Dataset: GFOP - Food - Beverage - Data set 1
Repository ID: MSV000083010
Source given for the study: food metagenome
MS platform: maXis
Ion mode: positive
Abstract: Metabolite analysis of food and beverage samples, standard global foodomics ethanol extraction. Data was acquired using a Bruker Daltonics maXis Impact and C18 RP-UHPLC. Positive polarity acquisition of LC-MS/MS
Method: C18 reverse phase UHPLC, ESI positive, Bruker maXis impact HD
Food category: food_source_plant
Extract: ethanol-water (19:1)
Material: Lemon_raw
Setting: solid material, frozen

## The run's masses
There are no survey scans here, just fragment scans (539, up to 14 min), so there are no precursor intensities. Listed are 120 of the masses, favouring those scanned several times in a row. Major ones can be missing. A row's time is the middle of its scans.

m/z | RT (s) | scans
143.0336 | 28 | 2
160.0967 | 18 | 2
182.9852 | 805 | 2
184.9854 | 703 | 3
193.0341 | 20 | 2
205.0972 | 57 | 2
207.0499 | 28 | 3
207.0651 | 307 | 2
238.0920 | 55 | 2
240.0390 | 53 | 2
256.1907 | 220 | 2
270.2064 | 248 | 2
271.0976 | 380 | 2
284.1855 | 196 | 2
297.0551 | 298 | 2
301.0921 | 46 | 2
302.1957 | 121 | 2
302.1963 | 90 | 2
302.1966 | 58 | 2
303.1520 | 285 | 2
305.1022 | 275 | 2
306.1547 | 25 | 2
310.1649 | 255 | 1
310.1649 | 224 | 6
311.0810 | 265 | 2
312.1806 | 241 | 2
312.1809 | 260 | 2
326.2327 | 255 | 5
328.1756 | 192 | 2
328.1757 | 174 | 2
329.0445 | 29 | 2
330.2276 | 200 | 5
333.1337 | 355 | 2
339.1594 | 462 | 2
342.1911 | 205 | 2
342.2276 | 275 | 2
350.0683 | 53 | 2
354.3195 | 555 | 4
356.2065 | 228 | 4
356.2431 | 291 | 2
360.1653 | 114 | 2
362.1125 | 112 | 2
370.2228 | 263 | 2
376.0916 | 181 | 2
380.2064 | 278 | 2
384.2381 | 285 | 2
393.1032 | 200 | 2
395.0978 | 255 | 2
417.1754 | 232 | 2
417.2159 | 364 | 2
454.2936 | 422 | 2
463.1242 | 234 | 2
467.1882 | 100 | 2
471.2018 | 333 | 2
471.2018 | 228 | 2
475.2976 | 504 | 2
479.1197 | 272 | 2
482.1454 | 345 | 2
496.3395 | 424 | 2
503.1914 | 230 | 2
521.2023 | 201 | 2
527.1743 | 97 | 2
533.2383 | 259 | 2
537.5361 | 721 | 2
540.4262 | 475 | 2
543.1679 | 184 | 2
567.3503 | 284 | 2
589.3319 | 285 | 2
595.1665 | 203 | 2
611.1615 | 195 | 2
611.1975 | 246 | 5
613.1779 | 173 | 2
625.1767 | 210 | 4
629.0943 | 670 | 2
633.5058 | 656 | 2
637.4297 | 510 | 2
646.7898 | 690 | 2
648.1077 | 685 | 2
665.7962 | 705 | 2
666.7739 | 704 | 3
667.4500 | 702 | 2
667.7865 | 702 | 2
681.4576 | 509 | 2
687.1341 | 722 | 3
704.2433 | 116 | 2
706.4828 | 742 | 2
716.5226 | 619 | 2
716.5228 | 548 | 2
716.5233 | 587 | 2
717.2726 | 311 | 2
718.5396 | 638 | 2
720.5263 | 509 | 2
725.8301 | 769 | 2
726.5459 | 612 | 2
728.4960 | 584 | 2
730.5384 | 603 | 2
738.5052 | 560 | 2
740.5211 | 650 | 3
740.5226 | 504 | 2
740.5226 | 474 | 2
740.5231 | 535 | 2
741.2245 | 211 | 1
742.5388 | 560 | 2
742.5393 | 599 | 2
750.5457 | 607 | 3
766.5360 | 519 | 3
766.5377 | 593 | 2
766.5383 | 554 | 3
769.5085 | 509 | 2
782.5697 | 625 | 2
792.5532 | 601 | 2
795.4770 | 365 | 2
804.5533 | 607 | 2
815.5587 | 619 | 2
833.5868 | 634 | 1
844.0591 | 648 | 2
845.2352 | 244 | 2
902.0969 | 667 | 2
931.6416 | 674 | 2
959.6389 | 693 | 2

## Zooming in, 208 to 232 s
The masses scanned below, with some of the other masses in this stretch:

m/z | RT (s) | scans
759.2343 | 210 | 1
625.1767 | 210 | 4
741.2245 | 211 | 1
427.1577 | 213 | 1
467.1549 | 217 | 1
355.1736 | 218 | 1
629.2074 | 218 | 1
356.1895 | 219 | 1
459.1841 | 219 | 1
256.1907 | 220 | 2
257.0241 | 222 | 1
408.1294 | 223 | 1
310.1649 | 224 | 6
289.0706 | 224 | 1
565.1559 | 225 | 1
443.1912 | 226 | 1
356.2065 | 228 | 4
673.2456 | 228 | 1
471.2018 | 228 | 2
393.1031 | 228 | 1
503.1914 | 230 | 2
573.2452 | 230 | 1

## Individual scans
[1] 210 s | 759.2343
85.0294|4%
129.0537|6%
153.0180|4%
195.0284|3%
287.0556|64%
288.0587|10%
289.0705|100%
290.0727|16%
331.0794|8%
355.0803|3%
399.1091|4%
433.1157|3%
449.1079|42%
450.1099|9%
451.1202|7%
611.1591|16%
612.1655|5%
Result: Likely formula C33H42O20 ([M+H]+, ion C33H43O20+).
Fragment ions: m/z 129.0537 C6H9O3+; m/z 287.0556 C15H11O6+; m/z 289.0705 C15H13O6+; m/z 449.1079 C21H21O11+; m/z 611.1591 C27H31O16+ (loss of C6H12O4)

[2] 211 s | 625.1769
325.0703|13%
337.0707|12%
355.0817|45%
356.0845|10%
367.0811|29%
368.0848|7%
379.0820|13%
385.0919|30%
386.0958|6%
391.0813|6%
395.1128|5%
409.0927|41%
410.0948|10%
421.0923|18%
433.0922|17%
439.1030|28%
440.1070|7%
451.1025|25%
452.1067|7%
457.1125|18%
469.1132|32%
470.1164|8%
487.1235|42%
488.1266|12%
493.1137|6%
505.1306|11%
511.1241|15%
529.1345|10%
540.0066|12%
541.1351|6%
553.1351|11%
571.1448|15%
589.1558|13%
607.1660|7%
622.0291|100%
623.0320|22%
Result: The ion is C28H33O16+. Some main peaks are unassigned, so the spectrum may be mixed.

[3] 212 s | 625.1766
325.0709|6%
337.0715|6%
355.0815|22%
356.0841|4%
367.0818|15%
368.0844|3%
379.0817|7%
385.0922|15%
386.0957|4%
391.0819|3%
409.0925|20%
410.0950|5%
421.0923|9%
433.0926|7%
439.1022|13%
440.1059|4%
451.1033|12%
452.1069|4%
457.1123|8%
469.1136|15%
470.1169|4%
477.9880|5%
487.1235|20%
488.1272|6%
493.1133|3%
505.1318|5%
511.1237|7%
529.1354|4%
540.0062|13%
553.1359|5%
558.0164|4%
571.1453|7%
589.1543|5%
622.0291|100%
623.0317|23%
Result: The ion is C28H33O16+. Some main peaks are unassigned, so the spectrum may be mixed.

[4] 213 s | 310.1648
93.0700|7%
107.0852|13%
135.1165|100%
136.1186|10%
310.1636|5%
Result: Best ion formula, uncertain: C16H24NO5+.
Fragment ions: m/z 93.0700 C7H9+; m/z 107.0852 C8H11+; m/z 135.1165 C10H15+ (loss of C6H9NO5); m/z 310.1636 C16H24NO5+ precursor

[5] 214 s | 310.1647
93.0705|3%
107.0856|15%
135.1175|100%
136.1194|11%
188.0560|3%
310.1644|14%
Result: Best ion formula, uncertain: C16H24NO5+.
Fragment ions: m/z 107.0856 C8H11+; m/z 135.1175 C10H15+ (loss of C6H9NO5); m/z 310.1644 C16H24NO5+ precursor

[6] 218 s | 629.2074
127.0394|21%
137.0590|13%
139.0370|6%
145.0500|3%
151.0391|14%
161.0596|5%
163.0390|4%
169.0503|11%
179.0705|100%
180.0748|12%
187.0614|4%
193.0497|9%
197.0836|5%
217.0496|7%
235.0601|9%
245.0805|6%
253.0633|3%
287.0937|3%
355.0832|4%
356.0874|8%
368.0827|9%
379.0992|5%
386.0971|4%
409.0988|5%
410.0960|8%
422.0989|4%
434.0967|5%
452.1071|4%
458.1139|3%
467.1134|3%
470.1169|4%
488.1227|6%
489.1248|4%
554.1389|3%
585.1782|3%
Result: The ion is C28H37O16+.
Fragment ions: m/z 127.0394 C6H7O3+; m/z 137.0590 C8H9O2+; m/z 151.0391 C8H7O3+; m/z 161.0596 C10H9O2+; m/z 169.0503 C8H9O4+; m/z 179.0705 C10H11O3+; m/z 193.0497 C10H9O4+; m/z 217.0496 C12H9O4+; m/z 235.0601 C12H11O5+; m/z 245.0805 C14H13O4+; m/z 409.0988 C15H21O13+; m/z 489.1248 C20H25O14+ (loss of C8H12O2)

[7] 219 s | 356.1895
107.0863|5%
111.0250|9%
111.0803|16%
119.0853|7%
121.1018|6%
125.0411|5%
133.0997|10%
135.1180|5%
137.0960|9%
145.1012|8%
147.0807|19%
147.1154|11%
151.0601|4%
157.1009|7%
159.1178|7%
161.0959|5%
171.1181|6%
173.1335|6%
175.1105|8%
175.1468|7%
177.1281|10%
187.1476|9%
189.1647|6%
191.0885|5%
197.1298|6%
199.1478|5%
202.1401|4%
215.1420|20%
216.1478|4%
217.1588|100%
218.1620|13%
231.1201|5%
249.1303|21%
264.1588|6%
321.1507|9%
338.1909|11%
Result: The ion is C18H30NO4S+.
Fragment ions: m/z 107.0863 C8H11+; m/z 111.0803 C7H11O+; m/z 119.0853 C9H11+; m/z 121.1018 C9H13+; m/z 125.0411 C7H9S+; m/z 137.0960 C9H13O+; m/z 145.1012 C11H13+; m/z 147.0807 C10H11O+; m/z 157.1009 C12H13+; m/z 161.0959 C11H13O+ (loss of C7H17NO3S); m/z 177.1281 C12H17O+ (loss of C6H13NO3S); m/z 187.1476 C14H19+ (loss of C4H11NO4S); m/z 191.0885 C12H15S+ (loss of C6H15NO4); m/z 199.1478 C15H19+; m/z 215.1420 C15H19O+; m/z 217.1588 C15H21O+ (loss of C3H9NO3S); m/z 231.1201 C15H19S+; m/z 249.1303 C15H21OS+ (loss of C3H9NO3); m/z 264.1588 C15H22NO3+ (loss of C3H8OS); m/z 321.1507 C18H25O3S+ (loss of H2O + NH3)

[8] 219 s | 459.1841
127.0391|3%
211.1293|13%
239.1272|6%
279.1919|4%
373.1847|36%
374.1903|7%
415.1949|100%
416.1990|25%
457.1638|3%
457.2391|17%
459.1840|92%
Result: Likely formula C19H32O11 ([M+Na]+, ion C19H32NaO11+).
Fragment ions: m/z 211.1293 C10H20NaO3+; m/z 239.1272 C13H19O4+; m/z 279.1919 C15H28NaO3+ (loss of C4H4O8); m/z 373.1847 C18H29O8+ (loss of CH3NaO3); m/z 415.1949 C18H32NaO9+ (loss of CO2); m/z 459.1840 C19H32NaO11+ precursor

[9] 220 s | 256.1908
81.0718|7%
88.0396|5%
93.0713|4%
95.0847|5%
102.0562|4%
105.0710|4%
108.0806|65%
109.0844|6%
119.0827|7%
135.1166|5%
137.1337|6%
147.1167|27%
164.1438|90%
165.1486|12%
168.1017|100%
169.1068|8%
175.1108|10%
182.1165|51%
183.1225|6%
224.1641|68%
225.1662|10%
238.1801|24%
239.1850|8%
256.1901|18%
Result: Likely formula C14H25NO3 ([M+H]+, ion C14H26NO3+).
Fragment ions: m/z 88.0396 C3H6NO2+ (loss of C11H20O); m/z 95.0847 C7H11+ (loss of C7H15NO3); m/z 108.0806 C7H10N+ (loss of C7H16O3); m/z 135.1166 C10H15+ (loss of C4H11NO3); m/z 147.1167 C11H15+; m/z 164.1438 C11H18N+ (loss of C3H8O3); m/z 168.1017 C9H14NO2+ (loss of C5H12O); m/z 175.1108 C12H15O+; m/z 182.1165 C10H16NO2+ (loss of C4H10O); m/z 224.1641 C13H22NO2+ (loss of CH4O); m/z 238.1801 C14H24NO2+ (loss of H2O); m/z 256.1901 C14H26NO3+ precursor

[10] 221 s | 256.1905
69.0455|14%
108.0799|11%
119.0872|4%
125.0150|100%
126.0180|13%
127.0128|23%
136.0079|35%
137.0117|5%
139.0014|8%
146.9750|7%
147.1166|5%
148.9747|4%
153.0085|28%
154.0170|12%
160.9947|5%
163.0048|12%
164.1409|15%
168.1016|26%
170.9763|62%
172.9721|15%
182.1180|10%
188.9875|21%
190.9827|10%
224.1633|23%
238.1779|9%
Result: The ion is C14H26NO3+. A better scan would help confirm this. Some main peaks are unassigned, so the spectrum may be mixed.

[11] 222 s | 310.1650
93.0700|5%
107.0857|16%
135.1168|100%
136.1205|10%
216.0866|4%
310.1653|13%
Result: Best ion formula, uncertain: C16H24NO5+.
Fragment ions: m/z 93.0700 C7H9+; m/z 107.0857 C8H11+; m/z 135.1168 C10H15+ (loss of C6H9NO5); m/z 216.0866 C9H14NO5+ (loss of C7H10); m/z 310.1653 C16H24NO5+ precursor

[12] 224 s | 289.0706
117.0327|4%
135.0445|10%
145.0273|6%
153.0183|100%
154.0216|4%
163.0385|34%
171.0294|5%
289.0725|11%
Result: The ion is C15H13O6+. Class: Linear 1,3-diarylpropanoids.
Fragment ions: m/z 135.0445 C8H7O2+ (loss of C7H6O4); m/z 145.0273 C9H5O2+ (loss of C6H8O4); m/z 153.0183 C7H5O4+ (loss of C8H8O2); m/z 163.0385 C9H7O3+ (loss of C6H6O3); m/z 171.0294 C7H7O5+ (loss of C8H6O); m/z 289.0725 C15H13O6+ precursor

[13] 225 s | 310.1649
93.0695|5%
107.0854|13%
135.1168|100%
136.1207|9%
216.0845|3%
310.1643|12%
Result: Best ion formula, uncertain: C16H24NO5+.
Fragment ions: m/z 93.0695 C7H9+; m/z 107.0854 C8H11+; m/z 135.1168 C10H15+ (loss of C6H9NO5); m/z 310.1643 C16H24NO5+ precursor

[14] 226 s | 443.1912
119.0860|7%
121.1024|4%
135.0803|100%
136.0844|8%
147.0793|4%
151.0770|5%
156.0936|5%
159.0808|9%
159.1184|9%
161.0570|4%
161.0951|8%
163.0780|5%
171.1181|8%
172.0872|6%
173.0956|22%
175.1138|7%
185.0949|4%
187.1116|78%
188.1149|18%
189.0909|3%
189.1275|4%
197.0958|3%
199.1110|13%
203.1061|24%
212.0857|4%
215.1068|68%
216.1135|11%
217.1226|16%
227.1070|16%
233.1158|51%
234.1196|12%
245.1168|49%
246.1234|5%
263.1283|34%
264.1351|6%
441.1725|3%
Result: Likely formula C21H30O10 ([M+H]+, ion C21H31O10+). Class: Prenol lipids.
Ranked candidates for C21H30O10 [M+H]+: CC(C=CC1(O)C(C)=CC(=O)CC1(C)COC1OC(CO)C(O)C(O)C1O)=CC(=O)O 0.08; CC(C=CC1(O)C(COC2OC(CO)C(O)C(O)C2O)=CC(=O)CC1(C)C)=CC(=O)O 0.05; none of these 0.87
Fragment ions: m/z 119.0860 C9H11+; m/z 135.0803 C9H11O+; m/z 159.0808 C11H11O+; m/z 161.0951 C11H13O+; m/z 173.0956 C12H13O+; m/z 187.1116 C13H15O+; m/z 189.1275 C13H17O+; m/z 199.1110 C14H15O+; m/z 203.1061 C13H15O2+; m/z 215.1068 C14H15O2+; m/z 216.1135 C14H16O2+•; m/z 217.1226 C14H17O2+; m/z 227.1070 C15H15O2+; m/z 245.1168 C15H17O3+ (loss of C6H14O7); m/z 263.1283 C15H19O4+ (loss of C6H12O6)

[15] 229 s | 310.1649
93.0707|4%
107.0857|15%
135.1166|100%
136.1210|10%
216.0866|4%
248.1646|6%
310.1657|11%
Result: Best ion formula, uncertain: C16H24NO5+.
Fragment ions: m/z 107.0857 C8H11+; m/z 135.1166 C10H15+ (loss of C6H9NO5); m/z 248.1646 C15H22NO2+ (loss of CH2O3); m/z 310.1657 C16H24NO5+ precursor

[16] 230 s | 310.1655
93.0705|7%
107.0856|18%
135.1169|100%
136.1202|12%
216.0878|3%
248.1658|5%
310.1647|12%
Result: Best ion formula, uncertain: C16H24NO5+.
Fragment ions: m/z 93.0705 C7H9+; m/z 107.0856 C8H11+; m/z 135.1169 C10H15+ (loss of C6H9NO5); m/z 310.1647 C16H24NO5+ precursor

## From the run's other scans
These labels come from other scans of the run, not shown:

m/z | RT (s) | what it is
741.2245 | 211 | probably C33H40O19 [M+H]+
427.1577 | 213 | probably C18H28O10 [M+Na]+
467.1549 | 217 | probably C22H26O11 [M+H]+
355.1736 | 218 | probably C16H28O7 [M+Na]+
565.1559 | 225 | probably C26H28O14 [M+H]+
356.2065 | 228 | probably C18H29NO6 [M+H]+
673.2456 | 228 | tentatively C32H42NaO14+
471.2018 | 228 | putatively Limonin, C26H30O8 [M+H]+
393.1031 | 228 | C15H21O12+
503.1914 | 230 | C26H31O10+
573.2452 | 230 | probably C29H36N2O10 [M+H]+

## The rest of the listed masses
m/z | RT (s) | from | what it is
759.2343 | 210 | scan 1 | probably C33H42O20 [M+H]+
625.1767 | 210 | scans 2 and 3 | probably C28H33O16+ (the spectrum may be mixed)
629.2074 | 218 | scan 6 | C28H37O16+
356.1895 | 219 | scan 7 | C18H30NO4S+
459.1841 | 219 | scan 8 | probably C19H32O11 [M+Na]+
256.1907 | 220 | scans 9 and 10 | probably C14H25NO3 [M+H]+
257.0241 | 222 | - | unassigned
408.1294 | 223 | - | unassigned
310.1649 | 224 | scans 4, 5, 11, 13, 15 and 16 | tentatively C16H24NO5+
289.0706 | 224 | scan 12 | C15H13O6+
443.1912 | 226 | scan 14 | probably C21H30O10 [M+H]+